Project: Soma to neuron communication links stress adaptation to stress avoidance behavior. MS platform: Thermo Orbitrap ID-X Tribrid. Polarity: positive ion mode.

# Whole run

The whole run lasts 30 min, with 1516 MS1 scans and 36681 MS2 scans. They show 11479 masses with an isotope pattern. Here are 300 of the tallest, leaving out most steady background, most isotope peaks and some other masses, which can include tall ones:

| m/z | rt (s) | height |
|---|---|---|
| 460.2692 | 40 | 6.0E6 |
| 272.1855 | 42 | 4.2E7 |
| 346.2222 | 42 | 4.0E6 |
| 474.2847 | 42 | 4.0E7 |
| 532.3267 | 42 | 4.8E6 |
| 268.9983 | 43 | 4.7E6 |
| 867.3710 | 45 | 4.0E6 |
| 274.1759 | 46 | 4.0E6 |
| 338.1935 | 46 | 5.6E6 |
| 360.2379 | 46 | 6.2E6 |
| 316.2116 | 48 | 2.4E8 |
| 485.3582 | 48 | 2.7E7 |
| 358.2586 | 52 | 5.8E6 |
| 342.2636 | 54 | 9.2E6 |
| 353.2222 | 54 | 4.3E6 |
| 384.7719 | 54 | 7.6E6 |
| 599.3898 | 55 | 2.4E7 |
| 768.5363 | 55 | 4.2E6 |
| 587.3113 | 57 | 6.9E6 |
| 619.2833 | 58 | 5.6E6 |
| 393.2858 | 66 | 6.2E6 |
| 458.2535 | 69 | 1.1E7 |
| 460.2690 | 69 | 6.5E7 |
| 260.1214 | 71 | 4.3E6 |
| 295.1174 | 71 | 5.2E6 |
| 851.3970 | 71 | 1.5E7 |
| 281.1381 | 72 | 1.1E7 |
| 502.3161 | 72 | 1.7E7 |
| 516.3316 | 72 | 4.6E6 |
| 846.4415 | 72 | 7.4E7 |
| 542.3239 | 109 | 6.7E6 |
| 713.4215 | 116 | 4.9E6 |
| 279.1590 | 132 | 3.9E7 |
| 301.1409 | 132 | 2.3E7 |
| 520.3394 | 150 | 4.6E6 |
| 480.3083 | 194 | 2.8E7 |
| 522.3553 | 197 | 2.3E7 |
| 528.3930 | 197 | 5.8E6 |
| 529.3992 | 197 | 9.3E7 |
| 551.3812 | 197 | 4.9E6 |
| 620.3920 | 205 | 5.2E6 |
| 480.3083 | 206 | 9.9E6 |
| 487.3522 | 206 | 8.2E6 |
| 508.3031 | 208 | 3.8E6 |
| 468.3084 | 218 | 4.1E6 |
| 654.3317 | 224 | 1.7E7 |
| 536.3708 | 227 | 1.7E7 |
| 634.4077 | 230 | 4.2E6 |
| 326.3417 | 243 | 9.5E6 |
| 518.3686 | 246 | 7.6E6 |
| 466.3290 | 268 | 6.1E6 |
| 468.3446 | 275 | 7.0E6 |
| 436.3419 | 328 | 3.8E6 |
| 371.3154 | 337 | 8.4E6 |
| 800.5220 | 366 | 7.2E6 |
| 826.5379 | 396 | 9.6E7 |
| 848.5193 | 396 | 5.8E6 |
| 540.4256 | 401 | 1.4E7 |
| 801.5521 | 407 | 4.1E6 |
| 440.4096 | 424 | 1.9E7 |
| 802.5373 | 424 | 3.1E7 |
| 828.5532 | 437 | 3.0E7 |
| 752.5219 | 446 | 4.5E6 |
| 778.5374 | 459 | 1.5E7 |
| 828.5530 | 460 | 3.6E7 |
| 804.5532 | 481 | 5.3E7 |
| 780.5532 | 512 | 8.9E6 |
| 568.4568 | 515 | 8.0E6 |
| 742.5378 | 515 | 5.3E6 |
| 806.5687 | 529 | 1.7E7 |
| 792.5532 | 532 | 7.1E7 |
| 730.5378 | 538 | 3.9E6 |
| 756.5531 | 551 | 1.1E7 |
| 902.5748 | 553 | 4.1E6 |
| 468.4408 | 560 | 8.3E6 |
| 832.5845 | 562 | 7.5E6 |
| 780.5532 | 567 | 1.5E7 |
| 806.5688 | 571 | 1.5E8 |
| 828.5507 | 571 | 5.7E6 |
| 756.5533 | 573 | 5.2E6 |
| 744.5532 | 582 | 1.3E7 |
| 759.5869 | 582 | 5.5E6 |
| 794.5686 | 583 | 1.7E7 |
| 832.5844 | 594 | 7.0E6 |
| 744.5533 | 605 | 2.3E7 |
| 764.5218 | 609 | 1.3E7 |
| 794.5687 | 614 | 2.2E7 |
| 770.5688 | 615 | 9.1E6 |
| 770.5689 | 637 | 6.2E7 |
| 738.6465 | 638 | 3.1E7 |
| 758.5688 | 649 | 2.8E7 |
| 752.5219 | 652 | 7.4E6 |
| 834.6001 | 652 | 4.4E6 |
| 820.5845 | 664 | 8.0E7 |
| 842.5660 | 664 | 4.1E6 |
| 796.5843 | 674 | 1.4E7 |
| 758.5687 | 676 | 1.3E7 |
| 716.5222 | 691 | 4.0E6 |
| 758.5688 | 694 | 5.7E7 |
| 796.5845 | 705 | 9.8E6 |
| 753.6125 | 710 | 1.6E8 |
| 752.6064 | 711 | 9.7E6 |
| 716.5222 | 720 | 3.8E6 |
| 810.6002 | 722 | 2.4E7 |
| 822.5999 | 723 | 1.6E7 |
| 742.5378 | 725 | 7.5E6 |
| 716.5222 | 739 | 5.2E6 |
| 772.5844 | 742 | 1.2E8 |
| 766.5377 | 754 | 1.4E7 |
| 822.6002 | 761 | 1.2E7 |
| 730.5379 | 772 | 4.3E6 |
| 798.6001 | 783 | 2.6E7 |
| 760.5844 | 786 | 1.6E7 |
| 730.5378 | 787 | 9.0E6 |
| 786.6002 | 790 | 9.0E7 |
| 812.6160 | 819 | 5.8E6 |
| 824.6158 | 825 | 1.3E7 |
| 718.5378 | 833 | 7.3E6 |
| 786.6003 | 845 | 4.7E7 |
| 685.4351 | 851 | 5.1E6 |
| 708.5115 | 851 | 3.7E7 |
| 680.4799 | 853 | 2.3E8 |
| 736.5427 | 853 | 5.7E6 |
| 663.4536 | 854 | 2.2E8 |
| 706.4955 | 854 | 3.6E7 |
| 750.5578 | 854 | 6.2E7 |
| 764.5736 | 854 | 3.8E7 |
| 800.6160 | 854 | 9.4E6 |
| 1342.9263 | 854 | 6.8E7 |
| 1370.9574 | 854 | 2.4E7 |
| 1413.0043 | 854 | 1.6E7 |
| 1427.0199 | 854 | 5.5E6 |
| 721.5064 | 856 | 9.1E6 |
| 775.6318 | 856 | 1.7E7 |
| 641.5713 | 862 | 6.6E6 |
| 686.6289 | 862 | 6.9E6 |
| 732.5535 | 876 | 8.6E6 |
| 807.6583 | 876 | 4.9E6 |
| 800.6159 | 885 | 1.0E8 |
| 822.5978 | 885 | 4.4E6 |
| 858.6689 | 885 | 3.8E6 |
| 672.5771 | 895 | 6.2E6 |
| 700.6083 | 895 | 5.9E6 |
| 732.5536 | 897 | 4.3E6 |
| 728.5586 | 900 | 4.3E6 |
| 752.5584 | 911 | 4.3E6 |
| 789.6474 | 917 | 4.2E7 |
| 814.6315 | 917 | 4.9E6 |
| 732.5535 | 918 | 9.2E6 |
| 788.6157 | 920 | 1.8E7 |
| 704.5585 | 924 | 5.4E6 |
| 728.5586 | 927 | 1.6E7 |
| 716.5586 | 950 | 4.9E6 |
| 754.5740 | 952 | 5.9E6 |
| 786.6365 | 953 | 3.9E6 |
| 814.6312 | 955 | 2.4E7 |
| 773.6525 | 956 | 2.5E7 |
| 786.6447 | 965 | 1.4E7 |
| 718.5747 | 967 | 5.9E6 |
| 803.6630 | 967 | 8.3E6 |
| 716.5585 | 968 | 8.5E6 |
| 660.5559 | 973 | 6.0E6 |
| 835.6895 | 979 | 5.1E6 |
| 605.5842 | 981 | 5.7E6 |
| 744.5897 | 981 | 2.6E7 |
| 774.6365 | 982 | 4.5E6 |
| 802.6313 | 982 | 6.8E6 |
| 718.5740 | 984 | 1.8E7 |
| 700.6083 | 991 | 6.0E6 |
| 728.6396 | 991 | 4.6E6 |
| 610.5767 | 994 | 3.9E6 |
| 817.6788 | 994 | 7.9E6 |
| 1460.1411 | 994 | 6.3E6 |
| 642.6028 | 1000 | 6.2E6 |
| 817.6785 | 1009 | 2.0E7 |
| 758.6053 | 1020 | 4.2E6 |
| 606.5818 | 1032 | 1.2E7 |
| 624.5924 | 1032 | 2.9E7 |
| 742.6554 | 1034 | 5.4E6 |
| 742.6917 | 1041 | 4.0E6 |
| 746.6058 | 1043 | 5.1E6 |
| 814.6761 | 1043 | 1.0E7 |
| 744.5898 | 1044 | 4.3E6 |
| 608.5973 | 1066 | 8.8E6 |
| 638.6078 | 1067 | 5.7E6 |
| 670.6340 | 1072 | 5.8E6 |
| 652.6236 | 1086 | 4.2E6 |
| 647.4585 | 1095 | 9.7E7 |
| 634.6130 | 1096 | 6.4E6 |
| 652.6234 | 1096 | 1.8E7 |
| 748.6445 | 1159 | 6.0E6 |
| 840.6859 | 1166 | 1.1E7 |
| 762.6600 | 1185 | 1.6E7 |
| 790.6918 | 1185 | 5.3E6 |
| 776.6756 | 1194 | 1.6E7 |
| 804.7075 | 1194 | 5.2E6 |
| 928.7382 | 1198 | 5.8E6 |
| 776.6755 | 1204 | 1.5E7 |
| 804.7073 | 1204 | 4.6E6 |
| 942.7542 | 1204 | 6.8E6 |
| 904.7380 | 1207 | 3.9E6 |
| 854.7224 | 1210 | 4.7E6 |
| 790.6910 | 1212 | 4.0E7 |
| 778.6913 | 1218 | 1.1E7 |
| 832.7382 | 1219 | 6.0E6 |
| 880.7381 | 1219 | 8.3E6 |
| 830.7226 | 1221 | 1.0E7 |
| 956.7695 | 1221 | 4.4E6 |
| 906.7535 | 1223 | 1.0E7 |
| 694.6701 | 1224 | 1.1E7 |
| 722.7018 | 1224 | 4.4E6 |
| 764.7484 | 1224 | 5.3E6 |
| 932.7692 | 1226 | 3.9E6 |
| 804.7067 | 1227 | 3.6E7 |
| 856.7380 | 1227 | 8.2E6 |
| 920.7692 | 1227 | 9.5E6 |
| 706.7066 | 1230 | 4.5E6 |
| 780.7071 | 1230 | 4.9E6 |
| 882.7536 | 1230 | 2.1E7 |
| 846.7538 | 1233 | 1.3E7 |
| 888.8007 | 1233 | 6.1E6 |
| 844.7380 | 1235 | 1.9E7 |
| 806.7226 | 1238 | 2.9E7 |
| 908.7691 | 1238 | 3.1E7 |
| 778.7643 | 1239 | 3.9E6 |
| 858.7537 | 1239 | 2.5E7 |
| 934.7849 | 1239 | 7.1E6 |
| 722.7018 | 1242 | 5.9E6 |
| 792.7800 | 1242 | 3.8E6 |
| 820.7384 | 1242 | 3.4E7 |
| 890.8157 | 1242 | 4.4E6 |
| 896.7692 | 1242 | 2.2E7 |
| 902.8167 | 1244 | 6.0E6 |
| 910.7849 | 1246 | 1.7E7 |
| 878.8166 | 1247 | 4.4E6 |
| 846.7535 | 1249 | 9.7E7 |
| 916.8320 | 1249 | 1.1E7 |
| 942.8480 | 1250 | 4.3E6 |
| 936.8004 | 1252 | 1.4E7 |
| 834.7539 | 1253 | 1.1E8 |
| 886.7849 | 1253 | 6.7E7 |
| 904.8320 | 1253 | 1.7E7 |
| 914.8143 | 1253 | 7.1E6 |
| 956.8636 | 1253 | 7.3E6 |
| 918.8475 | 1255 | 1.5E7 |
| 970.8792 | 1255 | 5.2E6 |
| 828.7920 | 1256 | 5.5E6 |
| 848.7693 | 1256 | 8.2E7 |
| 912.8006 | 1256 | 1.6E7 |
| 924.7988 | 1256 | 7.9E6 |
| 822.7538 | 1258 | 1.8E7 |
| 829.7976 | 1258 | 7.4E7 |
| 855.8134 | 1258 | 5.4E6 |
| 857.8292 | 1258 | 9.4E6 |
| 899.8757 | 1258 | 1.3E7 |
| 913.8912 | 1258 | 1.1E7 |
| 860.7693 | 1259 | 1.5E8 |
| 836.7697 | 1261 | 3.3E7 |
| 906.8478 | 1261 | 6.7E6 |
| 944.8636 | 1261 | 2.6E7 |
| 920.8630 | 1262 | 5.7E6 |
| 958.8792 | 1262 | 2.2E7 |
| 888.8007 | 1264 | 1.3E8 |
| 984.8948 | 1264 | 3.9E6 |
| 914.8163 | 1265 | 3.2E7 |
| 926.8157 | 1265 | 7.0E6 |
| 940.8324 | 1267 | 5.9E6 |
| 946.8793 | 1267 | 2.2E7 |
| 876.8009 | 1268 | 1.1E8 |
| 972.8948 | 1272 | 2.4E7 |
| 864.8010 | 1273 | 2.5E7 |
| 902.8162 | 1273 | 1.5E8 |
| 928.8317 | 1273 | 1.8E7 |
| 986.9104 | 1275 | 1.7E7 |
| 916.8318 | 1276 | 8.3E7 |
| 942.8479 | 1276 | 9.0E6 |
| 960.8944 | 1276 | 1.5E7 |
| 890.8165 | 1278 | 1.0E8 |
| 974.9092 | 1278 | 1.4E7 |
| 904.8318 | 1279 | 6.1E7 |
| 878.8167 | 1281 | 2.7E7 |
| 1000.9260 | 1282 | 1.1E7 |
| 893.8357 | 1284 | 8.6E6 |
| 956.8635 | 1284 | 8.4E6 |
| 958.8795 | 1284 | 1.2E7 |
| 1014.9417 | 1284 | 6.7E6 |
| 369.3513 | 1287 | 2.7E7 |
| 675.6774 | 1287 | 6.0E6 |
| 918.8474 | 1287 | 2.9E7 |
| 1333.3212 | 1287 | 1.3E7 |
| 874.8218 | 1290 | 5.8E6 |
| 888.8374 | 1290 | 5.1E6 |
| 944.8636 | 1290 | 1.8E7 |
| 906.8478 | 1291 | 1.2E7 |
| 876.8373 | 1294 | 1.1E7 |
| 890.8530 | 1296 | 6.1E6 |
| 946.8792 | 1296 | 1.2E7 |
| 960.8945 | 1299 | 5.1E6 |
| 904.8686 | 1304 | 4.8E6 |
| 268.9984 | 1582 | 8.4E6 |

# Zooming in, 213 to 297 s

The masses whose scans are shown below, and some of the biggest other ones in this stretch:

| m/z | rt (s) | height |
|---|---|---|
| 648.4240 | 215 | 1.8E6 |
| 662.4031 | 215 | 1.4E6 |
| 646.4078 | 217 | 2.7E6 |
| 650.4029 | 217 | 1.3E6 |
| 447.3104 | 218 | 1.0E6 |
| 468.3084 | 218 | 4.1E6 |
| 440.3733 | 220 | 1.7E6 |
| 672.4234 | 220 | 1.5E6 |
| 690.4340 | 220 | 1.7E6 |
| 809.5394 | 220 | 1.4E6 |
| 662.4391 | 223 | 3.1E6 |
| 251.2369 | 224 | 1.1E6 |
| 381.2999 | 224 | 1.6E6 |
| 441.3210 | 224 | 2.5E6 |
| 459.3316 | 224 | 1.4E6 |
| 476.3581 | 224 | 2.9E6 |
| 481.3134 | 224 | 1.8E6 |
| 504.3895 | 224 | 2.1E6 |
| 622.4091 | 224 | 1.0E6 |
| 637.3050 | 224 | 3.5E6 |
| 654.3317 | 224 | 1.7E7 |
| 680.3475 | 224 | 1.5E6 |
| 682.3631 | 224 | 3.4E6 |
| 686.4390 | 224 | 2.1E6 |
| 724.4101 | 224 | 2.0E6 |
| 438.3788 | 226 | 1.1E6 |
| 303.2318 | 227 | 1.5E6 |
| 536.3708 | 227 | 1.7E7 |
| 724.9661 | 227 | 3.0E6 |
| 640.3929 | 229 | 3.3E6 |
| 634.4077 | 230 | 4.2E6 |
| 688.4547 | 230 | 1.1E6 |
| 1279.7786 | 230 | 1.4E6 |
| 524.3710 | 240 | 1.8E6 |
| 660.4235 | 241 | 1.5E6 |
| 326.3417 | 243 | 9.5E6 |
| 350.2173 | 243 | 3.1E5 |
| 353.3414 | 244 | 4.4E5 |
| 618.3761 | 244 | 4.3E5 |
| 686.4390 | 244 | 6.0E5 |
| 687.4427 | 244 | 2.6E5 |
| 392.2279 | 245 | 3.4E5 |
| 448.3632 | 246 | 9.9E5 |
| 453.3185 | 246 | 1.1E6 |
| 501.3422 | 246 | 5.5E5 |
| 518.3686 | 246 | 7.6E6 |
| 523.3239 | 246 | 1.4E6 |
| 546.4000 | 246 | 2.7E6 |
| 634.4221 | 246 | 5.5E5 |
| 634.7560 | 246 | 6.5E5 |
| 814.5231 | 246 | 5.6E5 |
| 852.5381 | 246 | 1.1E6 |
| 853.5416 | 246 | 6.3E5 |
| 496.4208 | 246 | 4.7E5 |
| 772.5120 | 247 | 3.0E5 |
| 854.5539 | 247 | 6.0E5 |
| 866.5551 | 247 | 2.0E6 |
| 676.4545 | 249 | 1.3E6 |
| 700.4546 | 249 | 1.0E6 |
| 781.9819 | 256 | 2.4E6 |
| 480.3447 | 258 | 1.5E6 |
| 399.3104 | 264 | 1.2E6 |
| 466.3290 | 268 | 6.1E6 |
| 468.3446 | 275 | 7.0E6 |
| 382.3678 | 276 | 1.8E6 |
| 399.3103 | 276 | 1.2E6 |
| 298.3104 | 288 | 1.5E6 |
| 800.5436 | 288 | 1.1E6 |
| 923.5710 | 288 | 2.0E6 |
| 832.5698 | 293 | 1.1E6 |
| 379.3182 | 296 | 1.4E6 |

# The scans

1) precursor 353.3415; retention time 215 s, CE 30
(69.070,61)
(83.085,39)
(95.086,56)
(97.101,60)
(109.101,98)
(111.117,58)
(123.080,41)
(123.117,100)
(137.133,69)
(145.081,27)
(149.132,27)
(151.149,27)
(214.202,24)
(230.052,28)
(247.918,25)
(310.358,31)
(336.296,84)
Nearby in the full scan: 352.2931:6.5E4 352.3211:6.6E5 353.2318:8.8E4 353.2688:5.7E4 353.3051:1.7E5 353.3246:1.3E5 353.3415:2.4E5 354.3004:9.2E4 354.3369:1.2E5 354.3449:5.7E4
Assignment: Composition C23H45O2+; not identified further. This scan alone may not settle the call. Confidence 0.97. The spectrum may be mixed.
Peak assignments:
  m/z 149.132 C11H17+
  m/z 137.133 C10H17+
  m/z 123.117 C9H15+
  m/z 123.080 C8H11O+
  m/z 111.117 C8H15+
  m/z 109.101 C8H13+
  m/z 97.101 C7H13+
  m/z 95.086 C7H11+
  m/z 83.085 C6H11+
  m/z 69.070 C5H9+

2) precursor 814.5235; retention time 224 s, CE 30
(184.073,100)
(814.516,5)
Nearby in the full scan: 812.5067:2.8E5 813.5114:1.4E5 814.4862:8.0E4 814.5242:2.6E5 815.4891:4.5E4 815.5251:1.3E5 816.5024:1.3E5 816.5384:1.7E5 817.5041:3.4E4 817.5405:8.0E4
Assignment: Tentative composition C43H77NO11P+. Confidence 0.68. Class: Glycerophospholipids.
Peak assignments:
  m/z 814.516 C43H77NO11P+ (precursor)
  m/z 184.073 C5H15NO4P+

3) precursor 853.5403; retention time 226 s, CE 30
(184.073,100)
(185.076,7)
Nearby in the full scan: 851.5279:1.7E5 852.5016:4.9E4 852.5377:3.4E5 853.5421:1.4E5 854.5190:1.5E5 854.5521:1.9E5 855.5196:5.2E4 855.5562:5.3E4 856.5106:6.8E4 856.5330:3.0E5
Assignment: Tentative composition C46H79NO11P+. Confidence 0.78. Class: Glycerophospholipids. The selected precursor is its M+1 isotope peak.

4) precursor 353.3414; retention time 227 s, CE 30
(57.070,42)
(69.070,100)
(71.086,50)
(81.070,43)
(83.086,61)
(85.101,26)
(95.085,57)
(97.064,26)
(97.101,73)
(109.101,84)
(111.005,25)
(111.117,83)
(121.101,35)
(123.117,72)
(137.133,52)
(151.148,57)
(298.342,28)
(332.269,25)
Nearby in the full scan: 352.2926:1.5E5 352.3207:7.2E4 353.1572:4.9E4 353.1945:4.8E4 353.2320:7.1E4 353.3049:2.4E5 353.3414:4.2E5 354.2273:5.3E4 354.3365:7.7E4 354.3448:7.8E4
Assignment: C23H45O2+; most likely C23H44O2 as [M+H]+. No structure assigned. Confidence 0.70. The spectrum may be mixed.
Peak assignments:
  m/z 151.148 C11H19+
  m/z 137.133 C10H17+
  m/z 123.117 C9H15+
  m/z 121.101 C9H13+
  m/z 111.117 C8H15+
  m/z 109.101 C8H13+
  m/z 97.101 C7H13+
  m/z 97.064 C6H9O+
  m/z 95.085 C7H11+
  m/z 85.101 C6H13+
  m/z 83.086 C6H11+
  m/z 81.070 C6H9+
  m/z 71.086 C5H11+
  m/z 69.070 C5H9+
  m/z 57.070 C4H9+

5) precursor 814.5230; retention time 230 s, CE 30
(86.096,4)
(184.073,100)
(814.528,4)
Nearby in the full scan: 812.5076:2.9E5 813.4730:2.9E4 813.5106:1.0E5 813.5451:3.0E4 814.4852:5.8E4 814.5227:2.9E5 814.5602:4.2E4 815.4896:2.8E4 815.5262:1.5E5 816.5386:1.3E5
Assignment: Tentative composition C43H77NO11P+. Confidence 0.68. Class: Glycerophospholipids.
Peak assignments:
  m/z 814.528 C43H77NO11P+ (precursor)
  m/z 184.073 C5H15NO4P+
  m/z 86.096 C5H12N+

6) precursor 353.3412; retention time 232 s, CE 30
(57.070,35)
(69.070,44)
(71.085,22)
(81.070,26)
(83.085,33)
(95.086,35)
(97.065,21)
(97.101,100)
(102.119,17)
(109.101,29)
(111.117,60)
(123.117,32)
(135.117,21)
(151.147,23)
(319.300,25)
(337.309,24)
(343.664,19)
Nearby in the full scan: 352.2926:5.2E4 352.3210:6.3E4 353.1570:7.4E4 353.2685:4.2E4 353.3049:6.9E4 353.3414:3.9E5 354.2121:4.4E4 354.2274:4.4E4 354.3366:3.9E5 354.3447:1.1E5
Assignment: Composition C23H45O2+; not identified further. Confidence 0.98.
Peak assignments:
  m/z 337.309 C22H41O2+
  m/z 151.147 C11H19+
  m/z 135.117 C10H15+
  m/z 123.117 C9H15+
  m/z 111.117 C8H15+
  m/z 109.101 C8H13+
  m/z 97.101 C7H13+
  m/z 97.065 C6H9O+
  m/z 95.086 C7H11+
  m/z 83.085 C6H11+
  m/z 81.070 C6H9+
  m/z 71.085 C5H11+
  m/z 69.070 C5H9+
  m/z 57.070 C4H9+

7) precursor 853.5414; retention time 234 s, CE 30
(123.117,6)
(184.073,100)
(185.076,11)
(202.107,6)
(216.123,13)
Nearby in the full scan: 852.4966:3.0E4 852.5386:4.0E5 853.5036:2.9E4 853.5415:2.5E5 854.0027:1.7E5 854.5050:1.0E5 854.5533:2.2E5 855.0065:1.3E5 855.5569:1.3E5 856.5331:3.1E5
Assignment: Tentative composition C46H79NO11P+. Confidence 0.79. Class: Glycerophospholipids. The selected precursor is its M+1 isotope peak.

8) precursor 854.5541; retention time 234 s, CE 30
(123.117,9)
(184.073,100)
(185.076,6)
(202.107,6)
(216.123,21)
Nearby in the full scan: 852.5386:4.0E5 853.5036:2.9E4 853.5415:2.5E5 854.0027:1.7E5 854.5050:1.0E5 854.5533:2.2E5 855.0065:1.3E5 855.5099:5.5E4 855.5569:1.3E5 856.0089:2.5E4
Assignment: Tentative composition C46H81NO11P+. Confidence 0.72. The spectrum may be mixed.
Peak assignments:
  m/z 216.123 C10H18NO4+
  m/z 202.107 C9H16NO4+
  m/z 184.073 C5H15NO4P+
  m/z 123.117 C9H15+

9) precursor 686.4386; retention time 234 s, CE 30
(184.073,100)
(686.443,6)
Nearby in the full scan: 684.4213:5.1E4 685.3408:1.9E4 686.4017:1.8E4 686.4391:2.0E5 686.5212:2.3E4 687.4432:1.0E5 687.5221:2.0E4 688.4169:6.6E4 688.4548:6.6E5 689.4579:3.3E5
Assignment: Likely the lipid PS O-30:4 (C36H64NO9P, [M+H]+). Confidence 0.85.
Peak assignments:
  m/z 686.443 C36H65NO9P+ (precursor)
  m/z 184.073 C5H15NO4P+

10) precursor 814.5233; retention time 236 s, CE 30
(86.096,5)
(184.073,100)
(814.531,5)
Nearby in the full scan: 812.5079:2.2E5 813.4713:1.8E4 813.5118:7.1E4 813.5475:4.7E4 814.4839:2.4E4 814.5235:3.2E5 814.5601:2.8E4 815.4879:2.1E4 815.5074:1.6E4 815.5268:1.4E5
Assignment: Tentative composition C43H77NO11P+. Confidence 0.68. Class: Glycerophospholipids.
Peak assignments:
  m/z 814.531 C43H77NO11P+ (precursor)
  m/z 184.073 C5H15NO4P+
  m/z 86.096 C5H12N+

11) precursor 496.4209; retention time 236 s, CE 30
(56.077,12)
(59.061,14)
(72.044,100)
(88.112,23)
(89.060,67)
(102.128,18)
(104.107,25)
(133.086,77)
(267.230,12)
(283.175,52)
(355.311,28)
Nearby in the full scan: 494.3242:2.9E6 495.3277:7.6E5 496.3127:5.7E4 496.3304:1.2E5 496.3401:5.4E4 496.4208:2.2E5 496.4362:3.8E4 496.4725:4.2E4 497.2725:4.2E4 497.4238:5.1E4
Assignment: Tentative composition C26H58NO7+. This scan alone may not settle the call. Confidence 0.90. The spectrum may be mixed.
Peak assignments:
  m/z 283.175 C12H27O7+
  m/z 267.230 C17H31O2+

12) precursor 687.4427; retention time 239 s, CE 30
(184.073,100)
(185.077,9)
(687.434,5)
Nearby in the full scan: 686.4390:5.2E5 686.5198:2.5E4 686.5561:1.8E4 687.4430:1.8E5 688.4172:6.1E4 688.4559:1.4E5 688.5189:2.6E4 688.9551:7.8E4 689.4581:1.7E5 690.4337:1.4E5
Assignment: A weak lead: PS 30:2, C36H66NO10P, [M+H-H2O]+. The selected precursor is its M+1 isotope peak. Confidence 0.67.

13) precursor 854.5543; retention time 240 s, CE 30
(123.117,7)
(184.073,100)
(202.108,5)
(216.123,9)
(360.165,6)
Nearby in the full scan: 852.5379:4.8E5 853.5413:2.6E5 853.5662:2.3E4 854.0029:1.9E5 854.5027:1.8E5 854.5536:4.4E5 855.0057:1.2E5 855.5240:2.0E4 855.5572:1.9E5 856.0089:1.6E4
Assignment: Tentative composition C46H81NO11P+. Confidence 0.72. The spectrum may be mixed.
Peak assignments:
  m/z 360.165 C16H26NO8+
  m/z 216.123 C10H18NO4+
  m/z 202.108 C9H16NO4+
  m/z 184.073 C5H15NO4P+
  m/z 123.117 C9H15+

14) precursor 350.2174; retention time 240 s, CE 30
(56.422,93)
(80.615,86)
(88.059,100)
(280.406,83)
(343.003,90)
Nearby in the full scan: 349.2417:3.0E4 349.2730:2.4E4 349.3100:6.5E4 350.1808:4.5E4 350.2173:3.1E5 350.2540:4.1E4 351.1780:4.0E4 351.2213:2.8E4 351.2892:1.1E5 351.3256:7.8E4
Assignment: Tentative composition C16H32NO7+. This scan alone may not settle the call. Some main peaks are unassigned, so the spectrum may be mixed.

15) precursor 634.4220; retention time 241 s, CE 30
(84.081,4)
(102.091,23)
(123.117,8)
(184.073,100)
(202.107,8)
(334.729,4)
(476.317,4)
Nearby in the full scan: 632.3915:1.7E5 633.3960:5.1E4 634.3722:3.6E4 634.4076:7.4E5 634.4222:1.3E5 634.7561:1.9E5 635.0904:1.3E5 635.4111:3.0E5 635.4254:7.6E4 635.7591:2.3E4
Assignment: Low-mass fragments fit 123.117 C9H15+, 102.091 C5H12NO+. The spectrum may be mixed.

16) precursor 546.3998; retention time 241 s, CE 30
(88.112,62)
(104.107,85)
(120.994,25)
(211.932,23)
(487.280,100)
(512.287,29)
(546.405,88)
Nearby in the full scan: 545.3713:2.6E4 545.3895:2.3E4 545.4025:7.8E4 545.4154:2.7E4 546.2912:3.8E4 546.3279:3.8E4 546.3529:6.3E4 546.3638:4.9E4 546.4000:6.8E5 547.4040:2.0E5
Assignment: Low-mass fragments fit 104.107 C5H14NO+, 88.112 C5H14N+. Commonly read as 104.107 (choline), though other structures fit.

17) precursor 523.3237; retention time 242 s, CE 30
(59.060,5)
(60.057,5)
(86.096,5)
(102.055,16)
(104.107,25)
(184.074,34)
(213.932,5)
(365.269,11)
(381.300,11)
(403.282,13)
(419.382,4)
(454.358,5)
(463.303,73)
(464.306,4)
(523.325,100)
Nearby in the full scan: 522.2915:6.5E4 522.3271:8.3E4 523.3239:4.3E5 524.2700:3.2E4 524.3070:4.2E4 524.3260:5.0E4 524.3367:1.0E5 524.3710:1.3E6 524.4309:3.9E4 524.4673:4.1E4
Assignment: Mass differences fit C2H4O2 to 463.303. Low-mass fragments fit 104.107 C5H14NO+, 102.055 C4H8NO2+, 86.096 C5H12N+, 59.060 C2H7N2+. Commonly read as 104.107 (choline), though other structures fit.

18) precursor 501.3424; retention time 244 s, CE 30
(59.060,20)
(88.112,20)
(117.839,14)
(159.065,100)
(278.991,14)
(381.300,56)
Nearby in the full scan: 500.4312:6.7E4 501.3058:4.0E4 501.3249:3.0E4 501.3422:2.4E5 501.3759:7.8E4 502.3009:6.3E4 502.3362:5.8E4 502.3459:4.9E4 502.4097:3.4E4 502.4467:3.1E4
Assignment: Tentatively 2,3-diacetyloxypropyl 9-acetyloxyoctadecanoate, CCCCCCCCCC(CCCCCCCC(=O)OCC(COC(C)=O)OC(C)=O)OC(C)=O or a related isomer (C27H48O8, [M+H]+). Confidence 0.52.
Peak assignments:
  m/z 381.300 C23H41O4+
  m/z 159.065 C7H11O4+

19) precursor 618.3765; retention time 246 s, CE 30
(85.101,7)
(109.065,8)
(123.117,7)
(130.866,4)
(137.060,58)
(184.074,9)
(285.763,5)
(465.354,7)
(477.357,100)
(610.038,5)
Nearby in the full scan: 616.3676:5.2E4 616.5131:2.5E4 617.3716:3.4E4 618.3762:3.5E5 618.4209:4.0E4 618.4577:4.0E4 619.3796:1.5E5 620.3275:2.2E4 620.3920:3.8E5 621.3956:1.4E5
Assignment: Composition C31H57NO9P+; not identified further. Confidence 0.96. Class: Glycerophospholipids.
Peak assignments:
  m/z 477.357 C29H49O5+
  m/z 184.074 C5H15NO4P+
  m/z 137.060 C8H9O2+
  m/z 123.117 C9H15+
  m/z 109.065 C7H9O+
  m/z 85.101 C6H13+

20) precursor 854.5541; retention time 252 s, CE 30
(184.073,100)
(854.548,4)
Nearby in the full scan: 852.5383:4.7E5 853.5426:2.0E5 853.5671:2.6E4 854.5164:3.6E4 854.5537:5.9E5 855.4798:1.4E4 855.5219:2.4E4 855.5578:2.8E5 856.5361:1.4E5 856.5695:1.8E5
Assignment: Tentative composition C46H81NO11P+. Confidence 0.72.
Peak assignments:
  m/z 854.548 C46H81NO11P+ (precursor)
  m/z 184.073 C5H15NO4P+

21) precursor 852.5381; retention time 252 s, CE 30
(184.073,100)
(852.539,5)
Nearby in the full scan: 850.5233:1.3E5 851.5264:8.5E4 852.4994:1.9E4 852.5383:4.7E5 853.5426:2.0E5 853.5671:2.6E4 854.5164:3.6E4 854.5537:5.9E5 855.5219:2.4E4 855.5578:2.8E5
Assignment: Tentative composition C46H79NO11P+. Confidence 0.81.
Peak assignments:
  m/z 852.539 C46H79NO11P+ (precursor)
  m/z 184.073 C5H15NO4P+

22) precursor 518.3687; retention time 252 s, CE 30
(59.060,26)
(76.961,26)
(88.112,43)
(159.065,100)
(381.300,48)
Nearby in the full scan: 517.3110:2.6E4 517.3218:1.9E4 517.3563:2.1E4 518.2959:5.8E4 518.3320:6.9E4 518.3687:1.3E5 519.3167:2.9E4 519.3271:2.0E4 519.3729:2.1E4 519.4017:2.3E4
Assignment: Elutes with scan 18, and together they fit one molecule, C27H48O8, as [M+H]+ there and [M+NH4]+ here. The ion is then C27H52NO8+.
Peak assignments:
  m/z 381.300 C23H41O4+
  m/z 159.065 C7H11O4+

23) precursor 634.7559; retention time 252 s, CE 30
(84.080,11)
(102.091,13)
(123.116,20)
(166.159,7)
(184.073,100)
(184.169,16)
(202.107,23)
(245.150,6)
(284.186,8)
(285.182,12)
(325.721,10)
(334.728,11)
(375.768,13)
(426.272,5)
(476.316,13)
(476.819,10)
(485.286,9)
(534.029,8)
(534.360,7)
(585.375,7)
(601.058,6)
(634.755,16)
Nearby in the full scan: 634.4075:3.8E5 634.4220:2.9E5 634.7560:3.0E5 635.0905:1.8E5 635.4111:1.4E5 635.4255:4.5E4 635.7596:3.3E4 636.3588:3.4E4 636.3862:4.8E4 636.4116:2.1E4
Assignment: Low-mass fragments fit 166.159 C11H20N+, 123.116 C9H15+, 102.091 C5H12NO+, 84.080 C5H10N+. The spectrum may be mixed.

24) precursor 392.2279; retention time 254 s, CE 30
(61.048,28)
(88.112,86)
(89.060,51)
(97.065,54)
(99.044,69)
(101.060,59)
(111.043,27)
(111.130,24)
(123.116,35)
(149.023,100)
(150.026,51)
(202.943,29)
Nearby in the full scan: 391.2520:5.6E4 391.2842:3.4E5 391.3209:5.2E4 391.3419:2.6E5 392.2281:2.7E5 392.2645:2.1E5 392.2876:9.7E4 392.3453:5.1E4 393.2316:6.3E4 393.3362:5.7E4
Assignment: Tentative composition C18H34NO8+. This scan alone may not settle the call. Confidence 0.73. The spectrum may be mixed.
Peak assignments:
  m/z 149.023 C8H5O3+
  m/z 123.116 C9H15+
  m/z 111.043 C6H7O2+
  m/z 101.060 C5H9O2+
  m/z 99.044 C5H7O2+
  m/z 97.065 C6H9O+
  m/z 89.060 C4H9O2+
  m/z 88.112 C5H14N+

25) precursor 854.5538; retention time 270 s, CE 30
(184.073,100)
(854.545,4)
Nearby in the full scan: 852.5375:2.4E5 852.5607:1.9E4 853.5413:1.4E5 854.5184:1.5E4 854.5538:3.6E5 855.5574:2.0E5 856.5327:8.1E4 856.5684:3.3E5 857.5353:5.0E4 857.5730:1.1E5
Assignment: Tentative composition C46H81NO11P+. Confidence 0.72.
Peak assignments:
  m/z 854.545 C46H81NO11P+ (precursor)
  m/z 184.073 C5H15NO4P+

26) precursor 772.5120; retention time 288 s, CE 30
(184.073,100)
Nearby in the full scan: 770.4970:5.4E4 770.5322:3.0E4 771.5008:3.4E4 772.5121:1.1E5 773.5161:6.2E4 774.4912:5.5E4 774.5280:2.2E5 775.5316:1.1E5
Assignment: A weak lead: PS 35:3, C41H74NO10P, [M+H]+. Confidence 0.69.
Peak assignments:
  m/z 184.073 C5H15NO4P+

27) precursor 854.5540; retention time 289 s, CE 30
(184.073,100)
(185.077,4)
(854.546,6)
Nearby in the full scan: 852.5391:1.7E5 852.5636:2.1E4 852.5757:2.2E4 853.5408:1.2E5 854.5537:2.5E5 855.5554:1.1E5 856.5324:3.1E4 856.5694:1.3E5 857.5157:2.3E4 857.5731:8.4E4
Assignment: Tentative composition C46H81NO11P+. Confidence 0.72.
Peak assignments:
  m/z 854.546 C46H81NO11P+ (precursor)
  m/z 184.073 C5H15NO4P+

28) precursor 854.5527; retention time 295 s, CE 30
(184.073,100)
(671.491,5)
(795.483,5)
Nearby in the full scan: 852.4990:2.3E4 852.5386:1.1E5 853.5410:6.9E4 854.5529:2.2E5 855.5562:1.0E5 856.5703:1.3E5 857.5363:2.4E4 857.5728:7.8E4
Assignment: Tentative composition C46H81NO11P+. Confidence 0.72.
Peak assignments:
  m/z 184.073 C5H15NO4P+

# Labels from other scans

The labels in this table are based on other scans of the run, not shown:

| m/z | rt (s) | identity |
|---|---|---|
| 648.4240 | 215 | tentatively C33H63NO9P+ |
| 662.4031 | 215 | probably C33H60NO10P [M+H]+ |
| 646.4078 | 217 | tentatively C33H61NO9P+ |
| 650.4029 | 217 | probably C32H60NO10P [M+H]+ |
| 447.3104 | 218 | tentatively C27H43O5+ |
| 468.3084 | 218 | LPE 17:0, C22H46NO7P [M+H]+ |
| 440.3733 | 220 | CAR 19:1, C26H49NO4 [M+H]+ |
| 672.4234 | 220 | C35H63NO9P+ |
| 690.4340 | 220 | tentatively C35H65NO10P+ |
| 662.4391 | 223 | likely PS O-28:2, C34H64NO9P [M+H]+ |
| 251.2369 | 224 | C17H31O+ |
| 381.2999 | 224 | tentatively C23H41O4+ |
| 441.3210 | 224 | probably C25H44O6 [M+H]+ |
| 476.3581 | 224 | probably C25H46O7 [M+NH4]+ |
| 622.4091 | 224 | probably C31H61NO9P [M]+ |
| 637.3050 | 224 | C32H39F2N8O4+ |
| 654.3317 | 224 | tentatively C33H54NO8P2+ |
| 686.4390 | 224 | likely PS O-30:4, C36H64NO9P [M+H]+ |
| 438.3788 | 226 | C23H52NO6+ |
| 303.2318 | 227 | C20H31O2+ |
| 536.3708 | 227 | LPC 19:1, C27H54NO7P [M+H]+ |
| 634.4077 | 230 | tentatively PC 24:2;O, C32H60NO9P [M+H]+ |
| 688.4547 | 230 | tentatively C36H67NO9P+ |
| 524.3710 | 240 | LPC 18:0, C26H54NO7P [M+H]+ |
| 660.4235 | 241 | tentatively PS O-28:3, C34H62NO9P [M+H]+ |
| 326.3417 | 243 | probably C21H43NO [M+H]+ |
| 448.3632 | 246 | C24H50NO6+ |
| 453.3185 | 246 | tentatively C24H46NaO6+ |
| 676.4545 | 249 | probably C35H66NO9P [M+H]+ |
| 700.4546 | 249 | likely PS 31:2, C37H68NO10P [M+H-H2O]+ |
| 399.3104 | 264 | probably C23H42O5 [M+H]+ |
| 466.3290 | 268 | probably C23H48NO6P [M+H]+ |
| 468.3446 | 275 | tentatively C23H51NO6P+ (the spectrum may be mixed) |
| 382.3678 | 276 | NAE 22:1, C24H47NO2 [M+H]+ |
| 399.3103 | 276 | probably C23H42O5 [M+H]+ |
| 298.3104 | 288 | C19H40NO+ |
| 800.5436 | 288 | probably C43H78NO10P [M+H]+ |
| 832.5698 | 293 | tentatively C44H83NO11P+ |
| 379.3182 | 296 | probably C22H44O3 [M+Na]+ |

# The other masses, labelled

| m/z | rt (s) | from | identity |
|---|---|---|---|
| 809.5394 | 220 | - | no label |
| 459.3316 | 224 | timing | probably [M+H]+ of the molecule that gives 476.3581 (C25H46O7) |
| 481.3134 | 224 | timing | probably [M+Na]+ of the molecule that gives 476.3581 (C25H46O7) |
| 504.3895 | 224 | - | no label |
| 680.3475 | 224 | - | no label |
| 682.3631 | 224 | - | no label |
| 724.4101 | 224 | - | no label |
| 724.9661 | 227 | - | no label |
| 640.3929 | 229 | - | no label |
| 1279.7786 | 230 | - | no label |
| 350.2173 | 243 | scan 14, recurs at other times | tentatively C16H32NO7+ (the spectrum may be mixed) (perhaps background, or a peak's tail) |
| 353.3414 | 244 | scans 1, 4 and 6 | probably C23H44O2 [M+H]+ (the spectrum may be mixed) |
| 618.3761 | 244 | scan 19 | C31H57NO9P+ |
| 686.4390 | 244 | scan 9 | likely PS O-30:4, C36H64NO9P [M+H]+ |
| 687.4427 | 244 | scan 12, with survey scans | probably an isotope peak of 686.4390 |
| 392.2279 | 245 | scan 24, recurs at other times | tentatively C18H34NO8+ (the spectrum may be mixed) (perhaps background, or a peak's tail) |
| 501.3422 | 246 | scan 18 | tentatively 2,3-diacetyloxypropyl 9-acetyloxyoctadecanoate or an isomer, C27H48O8 [M+H]+ |
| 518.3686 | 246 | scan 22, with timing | probably [M+NH4]+ of the molecule that gives 501.3422 (C27H48O8) |
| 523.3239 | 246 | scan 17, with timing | probably [M+Na]+ of the molecule that gives 501.3422 (C27H48O8) |
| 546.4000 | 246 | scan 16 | no label |
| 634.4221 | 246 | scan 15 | no label |
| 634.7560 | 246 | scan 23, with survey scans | probably an isotope peak of 634.4221 |
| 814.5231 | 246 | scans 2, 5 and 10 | tentatively C43H77NO11P+ |
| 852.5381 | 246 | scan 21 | tentatively C46H79NO11P+ |
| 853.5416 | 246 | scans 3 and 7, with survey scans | probably an isotope peak of 852.5381 |
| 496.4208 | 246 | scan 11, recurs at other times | tentatively C26H58NO7+ (the spectrum may be mixed) (perhaps background, or a peak's tail) |
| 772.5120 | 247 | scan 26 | tentatively PS 35:3, C41H74NO10P [M+H]+ |
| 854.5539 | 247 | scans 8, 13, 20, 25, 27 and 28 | tentatively C46H81NO11P+ (the spectrum may be mixed) |
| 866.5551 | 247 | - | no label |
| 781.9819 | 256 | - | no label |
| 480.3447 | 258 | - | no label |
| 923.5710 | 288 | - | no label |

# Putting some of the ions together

- At 224 s, 3 masses probably come from one molecule, C25H46O7: 476.3581 [M+NH4]+, 459.3316 [M+H]+ and 481.3134 [M+Na]+.
- At 246 s, 3 masses probably come from one molecule, tentatively 2,3-diacetyloxypropyl 9-acetyloxyoctadecanoate or an isomer (C27H48O8): 501.3422 [M+H]+, 523.3239 [M+Na]+ and 518.3686 [M+NH4]+.